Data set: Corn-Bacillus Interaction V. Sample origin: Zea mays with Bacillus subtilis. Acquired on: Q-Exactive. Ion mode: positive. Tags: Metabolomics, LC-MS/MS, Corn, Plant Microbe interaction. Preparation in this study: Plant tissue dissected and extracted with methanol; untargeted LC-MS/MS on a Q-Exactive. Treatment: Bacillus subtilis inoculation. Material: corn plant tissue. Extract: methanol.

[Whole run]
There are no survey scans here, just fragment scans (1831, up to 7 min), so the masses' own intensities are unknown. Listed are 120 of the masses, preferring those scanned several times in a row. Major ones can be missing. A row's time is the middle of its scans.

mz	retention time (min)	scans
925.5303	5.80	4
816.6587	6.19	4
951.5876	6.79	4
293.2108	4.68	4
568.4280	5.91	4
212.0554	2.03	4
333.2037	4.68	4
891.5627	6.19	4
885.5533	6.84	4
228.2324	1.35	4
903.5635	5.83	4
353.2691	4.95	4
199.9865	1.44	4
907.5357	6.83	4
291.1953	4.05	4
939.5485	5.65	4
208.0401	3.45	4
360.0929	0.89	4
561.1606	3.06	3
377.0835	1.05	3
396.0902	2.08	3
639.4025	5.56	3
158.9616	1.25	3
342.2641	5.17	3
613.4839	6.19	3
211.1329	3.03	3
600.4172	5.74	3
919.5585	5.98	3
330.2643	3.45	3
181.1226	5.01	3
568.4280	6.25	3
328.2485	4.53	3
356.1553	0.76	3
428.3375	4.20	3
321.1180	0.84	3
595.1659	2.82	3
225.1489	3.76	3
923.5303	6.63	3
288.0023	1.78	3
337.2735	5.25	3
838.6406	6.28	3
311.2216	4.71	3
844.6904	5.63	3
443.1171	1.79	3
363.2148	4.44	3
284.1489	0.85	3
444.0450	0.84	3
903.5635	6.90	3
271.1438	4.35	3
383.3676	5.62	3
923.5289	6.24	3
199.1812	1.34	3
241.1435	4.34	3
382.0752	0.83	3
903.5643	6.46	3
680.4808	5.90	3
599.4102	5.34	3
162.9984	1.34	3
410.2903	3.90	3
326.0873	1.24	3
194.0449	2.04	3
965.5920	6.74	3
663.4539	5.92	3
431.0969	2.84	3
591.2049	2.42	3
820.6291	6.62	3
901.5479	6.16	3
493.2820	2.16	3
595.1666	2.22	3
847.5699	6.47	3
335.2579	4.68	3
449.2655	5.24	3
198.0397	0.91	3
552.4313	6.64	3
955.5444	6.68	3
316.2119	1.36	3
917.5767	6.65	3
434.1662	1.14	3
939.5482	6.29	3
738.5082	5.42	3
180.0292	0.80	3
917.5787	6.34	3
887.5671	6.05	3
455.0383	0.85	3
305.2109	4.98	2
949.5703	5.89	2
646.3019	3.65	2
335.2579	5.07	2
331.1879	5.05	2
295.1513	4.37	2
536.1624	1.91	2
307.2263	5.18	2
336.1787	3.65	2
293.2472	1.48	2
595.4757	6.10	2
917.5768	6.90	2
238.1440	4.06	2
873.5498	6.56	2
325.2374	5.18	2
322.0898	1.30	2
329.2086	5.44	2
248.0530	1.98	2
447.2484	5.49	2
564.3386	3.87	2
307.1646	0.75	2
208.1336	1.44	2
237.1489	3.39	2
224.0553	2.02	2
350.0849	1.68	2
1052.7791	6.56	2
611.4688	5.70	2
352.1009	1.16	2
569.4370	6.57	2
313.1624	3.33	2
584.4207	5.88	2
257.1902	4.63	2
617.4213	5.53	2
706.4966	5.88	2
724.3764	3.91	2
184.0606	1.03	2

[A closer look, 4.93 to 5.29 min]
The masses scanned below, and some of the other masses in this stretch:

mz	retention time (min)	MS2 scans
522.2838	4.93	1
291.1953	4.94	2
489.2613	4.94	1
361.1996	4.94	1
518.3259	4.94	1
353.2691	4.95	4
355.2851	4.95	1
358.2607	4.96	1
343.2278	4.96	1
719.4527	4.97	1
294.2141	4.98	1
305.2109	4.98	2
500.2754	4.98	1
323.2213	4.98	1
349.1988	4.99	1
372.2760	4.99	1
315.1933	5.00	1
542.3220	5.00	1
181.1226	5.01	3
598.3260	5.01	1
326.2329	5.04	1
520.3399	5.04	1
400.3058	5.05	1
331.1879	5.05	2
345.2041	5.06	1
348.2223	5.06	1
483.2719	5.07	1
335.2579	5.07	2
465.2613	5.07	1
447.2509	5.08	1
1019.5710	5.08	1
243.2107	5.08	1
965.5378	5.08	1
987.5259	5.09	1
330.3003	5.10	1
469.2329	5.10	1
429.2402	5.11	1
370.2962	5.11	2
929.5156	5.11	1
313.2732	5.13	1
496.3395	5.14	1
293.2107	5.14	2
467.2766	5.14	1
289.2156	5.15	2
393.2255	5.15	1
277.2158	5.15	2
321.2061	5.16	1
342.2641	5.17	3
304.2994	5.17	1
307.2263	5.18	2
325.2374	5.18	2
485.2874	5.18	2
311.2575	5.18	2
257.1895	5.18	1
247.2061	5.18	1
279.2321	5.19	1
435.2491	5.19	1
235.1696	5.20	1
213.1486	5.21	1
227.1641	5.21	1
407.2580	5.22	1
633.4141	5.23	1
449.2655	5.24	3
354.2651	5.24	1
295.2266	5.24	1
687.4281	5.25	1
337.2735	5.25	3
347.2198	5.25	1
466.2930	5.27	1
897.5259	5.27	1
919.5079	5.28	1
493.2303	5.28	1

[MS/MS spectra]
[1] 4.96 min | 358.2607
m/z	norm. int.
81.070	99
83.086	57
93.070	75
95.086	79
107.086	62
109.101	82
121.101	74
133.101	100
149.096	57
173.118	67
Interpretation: Ion C19H36NO5+, likely [M+NH4]+ of C19H32O5; structure open. (p = 0.91).
Peak formulas, by exact mass: m/z 173.118 C9H17O3+ | m/z 149.096 C10H13O+ | m/z 133.101 C10H13+ | m/z 121.101 C9H13+ | m/z 109.101 C8H13+ | m/z 107.086 C8H11+ | m/z 95.086 C7H11+ | m/z 93.070 C7H9+ | m/z 83.086 C6H11+ | m/z 81.070 C6H9+

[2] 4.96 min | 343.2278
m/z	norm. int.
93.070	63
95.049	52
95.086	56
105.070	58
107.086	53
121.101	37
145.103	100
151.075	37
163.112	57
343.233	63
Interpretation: Fragments with one fitting formula: 163.112 C11H15O+, 121.101 C9H13+, 107.086 C8H11+, 105.070 C8H9+, 95.086 C7H11+, 95.049 C6H7O+, 93.070 C7H9+.

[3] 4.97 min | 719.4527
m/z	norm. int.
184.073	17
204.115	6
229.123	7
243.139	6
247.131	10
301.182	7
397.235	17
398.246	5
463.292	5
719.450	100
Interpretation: Not annotated.

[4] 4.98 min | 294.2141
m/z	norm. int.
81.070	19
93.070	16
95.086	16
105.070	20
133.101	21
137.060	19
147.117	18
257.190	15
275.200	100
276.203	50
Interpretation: Composition C18H29O3+; not identified further. The selected precursor is its M+1 isotope peak. (p = 0.91)

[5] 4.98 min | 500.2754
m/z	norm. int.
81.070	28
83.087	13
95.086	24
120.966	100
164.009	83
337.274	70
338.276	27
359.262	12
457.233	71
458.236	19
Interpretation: Composition C23H44NNaO7P+; not identified further. (p = 0.98). Likely class: Glycerophospholipids. This scan alone may not settle the call.
Peak formulas, by exact mass: m/z 457.233 C21H39NaO7P+ (loss of C2H5N) | m/z 337.274 C21H37O3+ | m/z 164.009 C2H8NNaO4P+ | m/z 95.086 C7H11+ | m/z 83.087 C6H11+ | m/z 81.070 C6H9+

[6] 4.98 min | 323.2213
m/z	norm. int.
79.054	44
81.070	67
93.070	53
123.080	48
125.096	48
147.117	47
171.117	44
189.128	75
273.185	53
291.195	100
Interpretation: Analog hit: FA 18:3;O2 | [M+H-H2O]+ | delta +30.0106 | +CH2O. That gives C19H31O4+. The formula is firmer than the structure.
Peak formulas, by exact mass: m/z 189.128 C13H17O+ | m/z 147.117 C11H15+ | m/z 125.096 C8H13O+ | m/z 123.080 C8H11O+ | m/z 93.070 C7H9+ | m/z 81.070 C6H9+ | m/z 79.054 C6H7+

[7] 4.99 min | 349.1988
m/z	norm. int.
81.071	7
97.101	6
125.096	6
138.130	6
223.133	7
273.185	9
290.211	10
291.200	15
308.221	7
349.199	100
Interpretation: Ion C18H30NaO5+, likely [M+Na]+ of C18H30O5; structure open. (p = 0.93).
Peak formulas, by exact mass: m/z 349.199 precursor | m/z 273.185 C18H25O2+ | m/z 223.133 C13H19O3+ | m/z 125.096 C8H13O+ | m/z 97.101 C7H13+ | m/z 81.071 C6H9+

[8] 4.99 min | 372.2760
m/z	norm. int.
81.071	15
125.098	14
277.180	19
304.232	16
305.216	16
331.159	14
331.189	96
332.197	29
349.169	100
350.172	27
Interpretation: Tentative composition C20H38NO5+. This scan alone may not settle the call. Some main peaks are unassigned, so the spectrum may be mixed.

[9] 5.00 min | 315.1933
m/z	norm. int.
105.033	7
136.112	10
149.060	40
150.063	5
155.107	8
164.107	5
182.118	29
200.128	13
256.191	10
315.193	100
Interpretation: Tentative composition C18H28NaO3+.

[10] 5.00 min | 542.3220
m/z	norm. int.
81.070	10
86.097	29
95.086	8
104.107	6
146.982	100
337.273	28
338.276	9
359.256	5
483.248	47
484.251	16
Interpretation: Ion C26H50NNaO7P+, likely [M+Na]+ of C26H50NO7P; structure open. (p = 0.97). Likely class: Glycerophospholipids.
Peak formulas, by exact mass: m/z 483.248 C23H41NaO7P+ (loss of C3H9N) | m/z 359.256 C21H36NaO3+ | m/z 337.273 C21H37O3+ | m/z 146.982 C2H5NaO4P+ | m/z 104.107 C5H14NO+ | m/z 95.086 C7H11+ | m/z 86.097 C5H12N+ | m/z 81.070 C6H9+

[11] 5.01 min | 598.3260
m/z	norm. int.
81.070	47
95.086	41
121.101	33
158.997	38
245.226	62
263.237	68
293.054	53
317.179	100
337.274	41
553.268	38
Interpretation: A weak lead: SQMG 18:2, C27H48O11S, [M+NH4]+. This scan alone may not settle the call. (p = 0.52).
Peak formulas, by exact mass: m/z 553.268 C25H45O11S+ (loss of C2H7N) | m/z 337.274 C21H37O3+ | m/z 317.179 C16H29O4S+ | m/z 293.054 C7H17O10S+ | m/z 263.237 C18H31O+ | m/z 245.226 C18H29+ | m/z 158.997 C2H7O6S+ | m/z 121.101 C9H13+ | m/z 95.086 C7H11+ | m/z 81.070 C6H9+

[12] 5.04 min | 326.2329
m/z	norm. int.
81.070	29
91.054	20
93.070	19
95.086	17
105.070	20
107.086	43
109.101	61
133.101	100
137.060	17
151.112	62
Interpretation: Ion C18H32NO4+, likely [M+NH4]+ of C18H28O4; structure open. (p = 0.95).
Peak formulas, by exact mass: m/z 151.112 C10H15O+ | m/z 137.060 C8H9O2+ | m/z 133.101 C10H13+ | m/z 109.101 C8H13+ | m/z 107.086 C8H11+ | m/z 105.070 C8H9+ | m/z 95.086 C7H11+ | m/z 93.070 C7H9+ | m/z 91.054 C7H7+ | m/z 81.070 C6H9+

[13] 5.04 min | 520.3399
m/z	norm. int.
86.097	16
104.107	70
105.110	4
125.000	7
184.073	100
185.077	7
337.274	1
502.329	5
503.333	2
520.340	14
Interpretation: Appears at about the same time as scan 10, and the two masses fit one molecule, C26H50NO7P, as [M+Na]+ there and [M+H]+ here. Lipid: LPC 18:2 (C26H50NO7P, [M+H]+). The chain is known only by its carbons and double bonds.
Peak formulas, by exact mass: m/z 520.340 precursor | m/z 502.329 C26H49NO6P+ (loss of H2O) | m/z 184.073 C5H15NO4P+ | m/z 125.000 C2H6O4P+ | m/z 104.107 C5H14NO+ | m/z 86.097 C5H12N+

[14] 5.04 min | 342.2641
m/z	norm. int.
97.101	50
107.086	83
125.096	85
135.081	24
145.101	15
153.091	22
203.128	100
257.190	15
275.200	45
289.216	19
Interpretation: Ion C19H36NO4+, likely [M+NH4]+ of C19H32O4; structure open. (p = 0.98).
Peak formulas, by exact mass: m/z 289.216 C19H29O2+ (loss of 2 H2O + NH3) | m/z 275.200 C18H27O2+ | m/z 257.190 C18H25O+ | m/z 203.128 C10H19O4+ | m/z 153.091 C9H13O2+ | m/z 145.101 C11H13+ | m/z 135.081 C9H11O+ | m/z 125.096 C8H13O+ | m/z 107.086 C8H11+ | m/z 97.101 C7H13+

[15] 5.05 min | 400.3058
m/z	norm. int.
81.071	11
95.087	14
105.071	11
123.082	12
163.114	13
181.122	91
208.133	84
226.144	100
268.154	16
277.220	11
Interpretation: Tentative composition C22H42NO5+. This scan alone may not settle the call. (p = 0.75).
Peak formulas, by exact mass: m/z 226.144 C12H20NO3+ | m/z 208.133 C12H18NO2+ | m/z 181.122 C11H17O2+ | m/z 95.087 C7H11+

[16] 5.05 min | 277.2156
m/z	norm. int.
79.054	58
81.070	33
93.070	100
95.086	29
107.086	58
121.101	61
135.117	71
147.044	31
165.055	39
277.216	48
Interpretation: Composition C18H29O2+; not identified further. (p = 1.00).
Peak formulas, by exact mass: m/z 277.216 precursor | m/z 135.117 C10H15+ | m/z 121.101 C9H13+ | m/z 107.086 C8H11+ | m/z 95.086 C7H11+ | m/z 93.070 C7H9+ | m/z 81.070 C6H9+ | m/z 79.054 C6H7+

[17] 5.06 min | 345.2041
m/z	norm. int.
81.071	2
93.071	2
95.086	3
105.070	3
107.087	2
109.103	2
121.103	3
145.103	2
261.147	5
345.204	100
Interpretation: Ion C19H30NaO4+, likely [M+Na]+ of C19H30O4; structure open.

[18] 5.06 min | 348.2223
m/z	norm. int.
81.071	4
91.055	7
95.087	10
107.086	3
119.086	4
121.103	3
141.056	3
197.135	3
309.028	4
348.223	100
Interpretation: Fragments with one fitting formula: 119.086 C9H11+.

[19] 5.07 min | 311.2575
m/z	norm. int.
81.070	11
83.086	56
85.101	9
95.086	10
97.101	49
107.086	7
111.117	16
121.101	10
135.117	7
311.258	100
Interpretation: Composition C19H35O3+; not identified further. (p = 1.00). Likely class: Glycerolipids.
Peak formulas, by exact mass: m/z 311.258 precursor | m/z 135.117 C10H15+ | m/z 121.101 C9H13+ | m/z 111.117 C8H15+ | m/z 107.086 C8H11+ | m/z 97.101 C7H13+ | m/z 95.086 C7H11+ | m/z 85.101 C6H13+ | m/z 83.086 C6H11+ | m/z 81.070 C6H9+

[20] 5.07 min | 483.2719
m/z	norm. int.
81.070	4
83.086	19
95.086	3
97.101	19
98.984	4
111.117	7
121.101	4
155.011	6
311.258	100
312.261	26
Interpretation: Ion C22H44O9P+, likely [M+H]+ of C22H43O9P; structure open. (p = 0.97). Likely class: Glycerophospholipids.
Peak formulas, by exact mass: m/z 311.258 C19H35O3+ | m/z 155.011 C3H8O5P+ | m/z 111.117 C8H15+ | m/z 97.101 C7H13+ | m/z 83.086 C6H11+

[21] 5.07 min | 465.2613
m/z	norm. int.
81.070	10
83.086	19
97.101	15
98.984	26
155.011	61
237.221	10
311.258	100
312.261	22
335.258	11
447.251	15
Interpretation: Elutes with scan 20, and the two masses fit one molecule, C22H43O9P, as [M+H]+ there and [M+H-H2O]+ here. So this ion is probably C22H42O8P+.
Peak formulas, by exact mass: m/z 447.251 C22H40O7P+ (loss of H2O) | m/z 335.258 C21H35O3+ | m/z 311.258 C19H35O3+ | m/z 237.221 C16H29O+ | m/z 155.011 C3H8O5P+ | m/z 98.984 H4O4P+ | m/z 97.101 C7H13+ | m/z 83.086 C6H11+ | m/z 81.070 C6H9+

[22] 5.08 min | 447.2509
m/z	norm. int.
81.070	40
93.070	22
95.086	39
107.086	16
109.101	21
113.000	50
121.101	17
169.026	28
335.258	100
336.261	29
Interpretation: Appears at about the same time as scan 20, and together they fit one molecule, C22H43O9P, as [M+H]+ there and [M+H-2H2O]+ here. So this ion is probably C22H40O7P+.
Structure candidates for C22H39O7P [M+H]+, most likely first: CCC=CCC=CCC=CCCCCCCCC(=O)OCC(O)COP(=O)(O)OC (in silico) (0.11) | CCC=CCC=CCC=CCCCCCCCC(=O)OC(CO)COP(=O)(O)OC (in silico) (0.04) | none of these (0.85)
Peak formulas, by exact mass: m/z 335.258 C21H35O3+ | m/z 169.026 C4H10O5P+ | m/z 121.101 C9H13+ | m/z 113.000 CH6O4P+ | m/z 109.101 C8H13+ | m/z 107.086 C8H11+ | m/z 95.086 C7H11+ | m/z 93.070 C7H9+ | m/z 81.070 C6H9+

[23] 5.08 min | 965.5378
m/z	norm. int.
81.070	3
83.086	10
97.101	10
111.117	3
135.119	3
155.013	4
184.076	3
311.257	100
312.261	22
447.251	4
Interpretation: Appears at about the same time as scan 20, and together they fit one molecule, C22H43O9P, as [M+H]+ there and [2M+H]+ here. That would make the ion C44H87O18P2+.
Peak formulas, by exact mass: m/z 447.251 C22H40O7P+ | m/z 311.257 C19H35O3+ | m/z 97.101 C7H13+ | m/z 83.086 C6H11+

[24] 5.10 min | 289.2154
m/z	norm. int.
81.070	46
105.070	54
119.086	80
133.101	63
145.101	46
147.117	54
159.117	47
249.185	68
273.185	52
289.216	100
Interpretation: Composition C19H29O2+; not identified further. (p = 1.00).
Peak formulas, by exact mass: m/z 289.216 precursor | m/z 273.185 C18H25O2+ (loss of CH4) | m/z 249.185 C16H25O2+ (loss of C3H4) | m/z 159.117 C12H15+ | m/z 147.117 C11H15+ | m/z 145.101 C11H13+ | m/z 133.101 C10H13+ | m/z 119.086 C9H11+ | m/z 105.070 C8H9+ | m/z 81.070 C6H9+

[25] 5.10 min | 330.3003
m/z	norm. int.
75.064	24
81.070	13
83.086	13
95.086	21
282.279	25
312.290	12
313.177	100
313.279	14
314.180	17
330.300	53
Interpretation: Ion C19H40NO3+, likely [M+H]+ of C19H39NO3; structure open.

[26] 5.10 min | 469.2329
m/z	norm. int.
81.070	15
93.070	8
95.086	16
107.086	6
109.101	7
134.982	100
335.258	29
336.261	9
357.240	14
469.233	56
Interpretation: Ion C22H39NaO7P+, likely [M+Na]+ of C22H39O7P; structure open. (p = 0.97).
Peak formulas, by exact mass: m/z 469.233 precursor | m/z 335.258 C21H35O3+ | m/z 134.982 CH5NaO4P+ | m/z 109.101 C8H13+ | m/z 107.086 C8H11+ | m/z 95.086 C7H11+ | m/z 93.070 C7H9+ | m/z 81.070 C6H9+

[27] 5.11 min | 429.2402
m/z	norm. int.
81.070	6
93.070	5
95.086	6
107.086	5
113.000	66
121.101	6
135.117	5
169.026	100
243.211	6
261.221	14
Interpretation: Ranked ion formulas (unconfirmed): C22H38O6P+ 0.81; C27H34NaO3+ 0.10. Top candidate: [M+H]+ of C22H37O6P. Under C22H38O6P+: peaks explained: 261.221 C18H29O+, 243.211 C18H27+, 169.026 C4H10O5P+, 135.117 C10H15+, 121.101 C9H13+, 113.000 CH6O4P+, 107.086 C8H11+, 95.086 C7H11+, 93.070 C7H9+, 81.070 C6H9+.

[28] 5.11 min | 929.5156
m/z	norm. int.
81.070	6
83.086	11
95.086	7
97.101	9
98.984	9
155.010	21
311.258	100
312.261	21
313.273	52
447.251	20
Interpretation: Fragments with one fitting formula: 97.101 C7H13+, 95.086 C7H11+, 83.086 C6H11+, 81.070 C6H9+.

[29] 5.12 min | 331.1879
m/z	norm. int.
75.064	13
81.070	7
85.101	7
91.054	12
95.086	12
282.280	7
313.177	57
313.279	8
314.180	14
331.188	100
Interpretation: Appears at about the same time as scan 12, and the two masses fit one molecule, C18H28O4, as [M+NH4]+ there and [M+Na]+ here. That would make the ion C18H28NaO4+.
Peak formulas, by exact mass: m/z 331.188 precursor | m/z 313.177 C18H26NaO3+ (loss of H2O) | m/z 95.086 C7H11+ | m/z 91.054 C7H7+ | m/z 85.101 C6H13+ | m/z 81.070 C6H9+

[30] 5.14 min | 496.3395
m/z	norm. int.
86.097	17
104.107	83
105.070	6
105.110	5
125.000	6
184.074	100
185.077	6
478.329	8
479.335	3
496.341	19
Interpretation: Level 3: LPC 16:0 | C24H50NO7P | [M+H]+. Branching and the place of the chain on the backbone are not determined.
Peak formulas, by exact mass: m/z 496.341 precursor | m/z 478.329 C24H49NO6P+ (loss of H2O) | m/z 184.074 C5H15NO4P+ | m/z 125.000 C2H6O4P+ | m/z 105.070 C8H9+ | m/z 104.107 C5H14NO+ | m/z 86.097 C5H12N+

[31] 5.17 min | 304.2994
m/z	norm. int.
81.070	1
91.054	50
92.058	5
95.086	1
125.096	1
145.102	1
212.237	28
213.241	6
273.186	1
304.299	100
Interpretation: Likely Benzododecinium, CCCCCCCCCCCC[N+](C)(C)Cc1ccccc1 or a close isomer (C21H38N, [M]+). (p = 0.79). Likely class: Benzene and substituted derivatives.
Peak formulas, by exact mass: m/z 304.299 precursor | m/z 212.237 C14H30N+ (loss of C7H8) | m/z 91.054 C7H7+

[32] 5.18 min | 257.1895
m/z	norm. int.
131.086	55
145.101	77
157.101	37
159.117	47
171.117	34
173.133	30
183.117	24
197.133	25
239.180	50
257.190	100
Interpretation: Composition C18H25O+; not identified further. (p = 1.00).
Peak formulas, by exact mass: m/z 257.190 precursor | m/z 239.180 C18H23+ (loss of H2O) | m/z 197.133 C15H17+ (loss of C3H8O) | m/z 183.117 C14H15+ (loss of C4H10O) | m/z 173.133 C13H17+ (loss of C5H8O) | m/z 171.117 C13H15+ (loss of C5H10O) | m/z 159.117 C12H15+ (loss of C6H10O) | m/z 157.101 C12H13+ | m/z 145.101 C11H13+ | m/z 131.086 C10H11+

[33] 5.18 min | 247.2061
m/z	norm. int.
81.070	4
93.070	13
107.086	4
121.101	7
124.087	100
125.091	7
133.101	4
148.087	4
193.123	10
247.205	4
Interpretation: Composition C17H27O+; not identified further.

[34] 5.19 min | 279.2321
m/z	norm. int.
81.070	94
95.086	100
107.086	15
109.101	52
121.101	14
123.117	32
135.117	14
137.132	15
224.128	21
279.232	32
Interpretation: [M+H]+ of C18H30O2. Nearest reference: FA 18:3; the fit is partial. Class: fatty acid.
Peak formulas, by exact mass: m/z 279.232 precursor | m/z 137.132 C10H17+ | m/z 135.117 C10H15+ | m/z 123.117 C9H15+ | m/z 121.101 C9H13+ | m/z 109.101 C8H13+ | m/z 107.086 C8H11+ | m/z 95.086 C7H11+ | m/z 81.070 C6H9+

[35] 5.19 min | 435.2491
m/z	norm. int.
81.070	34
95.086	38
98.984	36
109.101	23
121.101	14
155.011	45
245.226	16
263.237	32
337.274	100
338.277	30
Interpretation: A weak lead: LPA 18:2, C21H39O7P, [M+H]+. (p = 0.57).
Peak formulas, by exact mass: m/z 337.274 C21H37O3+ (loss of H3PO4) | m/z 263.237 C18H31O+ | m/z 245.226 C18H29+ | m/z 155.011 C3H8O5P+ | m/z 121.101 C9H13+ | m/z 109.101 C8H13+ | m/z 98.984 H4O4P+ | m/z 95.086 C7H11+ | m/z 81.070 C6H9+

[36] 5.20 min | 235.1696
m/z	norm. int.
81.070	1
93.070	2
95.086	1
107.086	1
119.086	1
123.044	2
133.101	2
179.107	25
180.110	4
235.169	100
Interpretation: Composition C15H23O2+; not identified further. (p = 1.00).
Peak formulas, by exact mass: m/z 235.169 precursor | m/z 179.107 C11H15O2+ (loss of C4H8) | m/z 133.101 C10H13+ | m/z 123.044 C7H7O2+ | m/z 107.086 C8H11+ | m/z 95.086 C7H11+ | m/z 93.070 C7H9+ | m/z 81.070 C6H9+

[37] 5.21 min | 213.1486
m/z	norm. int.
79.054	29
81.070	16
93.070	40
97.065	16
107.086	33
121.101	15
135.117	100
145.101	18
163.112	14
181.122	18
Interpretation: Ion C12H21O3+, likely [M+H]+ of C12H20O3; structure open. (p = 0.82).
Peak formulas, by exact mass: m/z 181.122 C11H17O2+ (loss of CH4O) | m/z 163.112 C11H15O+ | m/z 145.101 C11H13+ | m/z 135.117 C10H15+ (loss of C2H6O3) | m/z 121.101 C9H13+ (loss of C3H8O3) | m/z 107.086 C8H11+ | m/z 97.065 C6H9O+ | m/z 93.070 C7H9+ | m/z 81.070 C6H9+ | m/z 79.054 C6H7+

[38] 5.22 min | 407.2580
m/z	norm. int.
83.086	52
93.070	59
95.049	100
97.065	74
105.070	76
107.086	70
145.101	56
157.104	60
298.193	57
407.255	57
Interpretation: Fragments with one fitting formula: 145.101 C11H13+, 107.086 C8H11+, 105.070 C8H9+, 97.065 C6H9O+, 95.049 C6H7O+, 93.070 C7H9+, 83.086 C6H11+.

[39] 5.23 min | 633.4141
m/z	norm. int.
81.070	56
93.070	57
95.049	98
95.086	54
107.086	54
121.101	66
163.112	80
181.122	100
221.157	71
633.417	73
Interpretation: Tentative composition C40H57O6+. (p = 0.64).
Peak formulas, by exact mass: m/z 633.417 precursor | m/z 181.122 C11H17O2+ | m/z 163.112 C11H15O+ | m/z 121.101 C9H13+ | m/z 107.086 C8H11+ | m/z 95.086 C7H11+ | m/z 95.049 C6H7O+ | m/z 93.070 C7H9+ | m/z 81.070 C6H9+

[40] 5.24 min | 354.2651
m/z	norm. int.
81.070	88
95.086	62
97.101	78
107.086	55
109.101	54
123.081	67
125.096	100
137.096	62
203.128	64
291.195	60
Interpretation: Tentative composition C20H36NO4+. (p = 0.80).
Peak formulas, by exact mass: m/z 291.195 C18H27O3+ | m/z 203.128 C10H19O4+ | m/z 137.096 C9H13O+ | m/z 125.096 C8H13O+ | m/z 123.081 C8H11O+ | m/z 109.101 C8H13+ | m/z 107.086 C8H11+ | m/z 97.101 C7H13+ | m/z 95.086 C7H11+ | m/z 81.070 C6H9+

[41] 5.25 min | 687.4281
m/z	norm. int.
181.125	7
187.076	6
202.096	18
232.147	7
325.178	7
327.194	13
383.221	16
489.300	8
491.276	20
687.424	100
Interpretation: Not annotated.

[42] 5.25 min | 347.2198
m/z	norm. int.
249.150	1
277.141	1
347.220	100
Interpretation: This mass peaks at the same time as that of scan 14, and the two masses fit one molecule, C19H32O4, as [M+NH4]+ there and [M+Na]+ here. That would make the ion C19H32NaO4+.
Peak formulas, by exact mass: m/z 347.220 precursor | m/z 277.141 C14H22NaO4+ (loss of C5H10)

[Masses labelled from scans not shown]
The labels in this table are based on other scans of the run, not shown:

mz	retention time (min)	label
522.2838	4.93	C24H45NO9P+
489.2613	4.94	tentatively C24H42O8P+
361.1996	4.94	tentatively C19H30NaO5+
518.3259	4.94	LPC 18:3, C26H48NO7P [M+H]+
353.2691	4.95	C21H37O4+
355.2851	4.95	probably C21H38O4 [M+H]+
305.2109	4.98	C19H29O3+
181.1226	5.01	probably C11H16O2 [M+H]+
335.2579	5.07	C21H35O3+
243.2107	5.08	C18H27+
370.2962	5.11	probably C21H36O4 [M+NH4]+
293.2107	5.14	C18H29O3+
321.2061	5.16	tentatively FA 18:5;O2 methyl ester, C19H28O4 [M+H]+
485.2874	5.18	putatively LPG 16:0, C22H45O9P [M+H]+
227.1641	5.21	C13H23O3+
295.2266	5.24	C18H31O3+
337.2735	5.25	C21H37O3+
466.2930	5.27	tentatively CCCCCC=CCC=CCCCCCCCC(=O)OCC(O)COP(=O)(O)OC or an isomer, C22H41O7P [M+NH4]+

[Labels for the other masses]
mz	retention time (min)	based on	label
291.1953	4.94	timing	probably [M+H-2H2O]+ of the molecule that gives 349.1988 (C18H30O5)
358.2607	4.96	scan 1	probably C19H32O5 [M+NH4]+
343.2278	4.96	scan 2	unlabelled
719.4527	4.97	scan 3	unlabelled
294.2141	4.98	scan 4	perhaps an isotope peak of C18H29O3+
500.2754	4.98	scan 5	probably C23H44NNaO7P+
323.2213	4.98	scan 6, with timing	probably [M+H]+ of the molecule that gives 345.2041 (C19H30O4)
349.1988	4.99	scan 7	probably C18H30O5 [M+Na]+
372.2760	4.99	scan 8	tentatively C20H38NO5+ (the spectrum may be mixed)
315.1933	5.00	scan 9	tentatively C18H28NaO3+
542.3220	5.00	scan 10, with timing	probably [M+Na]+ of the molecule that gives 520.3399 (LPC 18:2)
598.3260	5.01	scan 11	tentatively SQMG 18:2, C27H48O11S [M+NH4]+
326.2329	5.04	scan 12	probably C18H28O4 [M+NH4]+
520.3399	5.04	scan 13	LPC 18:2, C26H50NO7P [M+H]+
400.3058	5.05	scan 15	tentatively C22H42NO5+
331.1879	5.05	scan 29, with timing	probably [M+Na]+ of the molecule that gives 326.2329 (C18H28O4)
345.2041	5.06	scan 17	probably C19H30O4 [M+Na]+
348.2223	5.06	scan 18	unlabelled
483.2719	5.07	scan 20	probably C22H43O9P [M+H]+
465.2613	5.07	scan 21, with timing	probably [M+H-H2O]+ of the molecule that gives 483.2719 (C22H43O9P)
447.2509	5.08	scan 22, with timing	probably [M+H]+ of the molecule that gives 469.2329 (C22H39O7P)
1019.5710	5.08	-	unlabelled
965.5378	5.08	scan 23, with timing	probably [2M+H]+ of the molecule that gives 483.2719 (C22H43O9P)
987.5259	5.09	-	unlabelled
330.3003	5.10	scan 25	probably C19H39NO3 [M+H]+
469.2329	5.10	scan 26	probably C22H39O7P [M+Na]+
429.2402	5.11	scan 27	unlabelled
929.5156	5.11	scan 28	unlabelled
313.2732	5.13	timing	probably [M+H-NH3]+ of the molecule that gives 330.3003 (C19H39NO3)
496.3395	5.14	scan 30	LPC 16:0, C24H50NO7P [M+H]+
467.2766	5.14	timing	probably [M+H-H2O]+ of the molecule that gives 485.2874 (putatively LPG 16:0)
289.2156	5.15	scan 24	C19H29O2+
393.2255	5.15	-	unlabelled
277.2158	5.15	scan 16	C18H29O2+
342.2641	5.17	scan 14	probably C19H32O4 [M+NH4]+
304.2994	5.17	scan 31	likely Benzododecinium or an isomer, C21H38N [M]+, usually a lab contaminant
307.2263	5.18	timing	probably [M+H-H2O]+ of the molecule that gives 342.2641 (C19H32O4)
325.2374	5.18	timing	probably [M+H]+ of the molecule that gives 342.2641 (C19H32O4)
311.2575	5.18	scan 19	C19H35O3+
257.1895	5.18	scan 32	C18H25O+
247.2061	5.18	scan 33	probably C17H27O+
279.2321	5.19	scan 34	tentatively FA 18:3 or an isomer, C18H30O2 [M+H]+
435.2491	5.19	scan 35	tentatively LPA 18:2, C21H39O7P [M+H]+
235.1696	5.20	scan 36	C15H23O2+
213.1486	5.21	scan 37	probably C12H20O3 [M+H]+
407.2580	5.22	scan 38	unlabelled
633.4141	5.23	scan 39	tentatively C40H57O6+
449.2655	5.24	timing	probably [M+H-2H2O]+ of the molecule that gives 485.2874 (putatively LPG 16:0)
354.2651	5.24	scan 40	tentatively C20H36NO4+
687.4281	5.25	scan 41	unlabelled
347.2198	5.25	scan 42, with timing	probably [M+Na]+ of the molecule that gives 342.2641 (C19H32O4)
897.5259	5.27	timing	probably [2M+H]+ of the molecule that gives 466.2930 (tentatively CCCCCC=CCC=CCCCCCCCC(=O)OCC(O)COP(=O)(O)OC or an isomer)
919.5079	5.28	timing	probably [2M+Na]+ of the molecule that gives 466.2930 (tentatively CCCCCC=CCC=CCCCCCCCC(=O)OCC(O)COP(=O)(O)OC or an isomer)
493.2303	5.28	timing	probably [M+2Na-H]+ of the molecule that gives 466.2930 (tentatively CCCCCC=CCC=CCCCCCCCC(=O)OCC(O)COP(=O)(O)OC or an isomer)

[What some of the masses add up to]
- At 4.99 min, 2 masses probably come from one molecule, C18H30O5: 349.1988 [M+Na]+ and 291.1953 [M+H-2H2O]+.
- At 5.04 min, 2 masses probably come from one molecule, C18H28O4: 326.2329 [M+NH4]+ and 331.1879 [M+Na]+.
- At 5.04 min, 2 masses probably come from one molecule, LPC 18:2 (C26H50NO7P): 520.3399 [M+H]+ and 542.3220 [M+Na]+.
- At 5.06 min, 2 masses probably come from one molecule, C19H30O4: 345.2041 [M+Na]+ and 323.2213 [M+H]+.
- At 5.07 min, 3 masses probably come from one molecule, C22H43O9P: 483.2719 [M+H]+, 465.2613 [M+H-H2O]+ and 965.5378 [2M+H]+.
- At 5.10 min, 2 masses probably come from one molecule, C19H39NO3: 330.3003 [M+H]+ and 313.2732 [M+H-NH3]+.
- At 5.10 min, 2 masses probably come from one molecule, C22H39O7P: 469.2329 [M+Na]+ and 447.2509 [M+H]+.
- At 5.17 min, 4 masses probably come from one molecule, C19H32O4: 342.2641 [M+NH4]+, 325.2374 [M+H]+, 347.2198 [M+Na]+ and 307.2263 [M+H-H2O]+.
- At 5.18 min, 3 masses probably come from one molecule, putatively LPG 16:0 (C22H45O9P): 485.2874 [M+H]+, 467.2766 [M+H-H2O]+ and 449.2655 [M+H-2H2O]+.
- At 5.27 min, 4 masses probably come from one molecule, tentatively CCCCCC=CCC=CCCCCCCCC(=O)OCC(O)COP(=O)(O)OC or an isomer (C22H41O7P): 466.2930 [M+NH4]+, 493.2303 [M+2Na-H]+, 897.5259 [2M+H]+ and 919.5079 [2M+Na]+.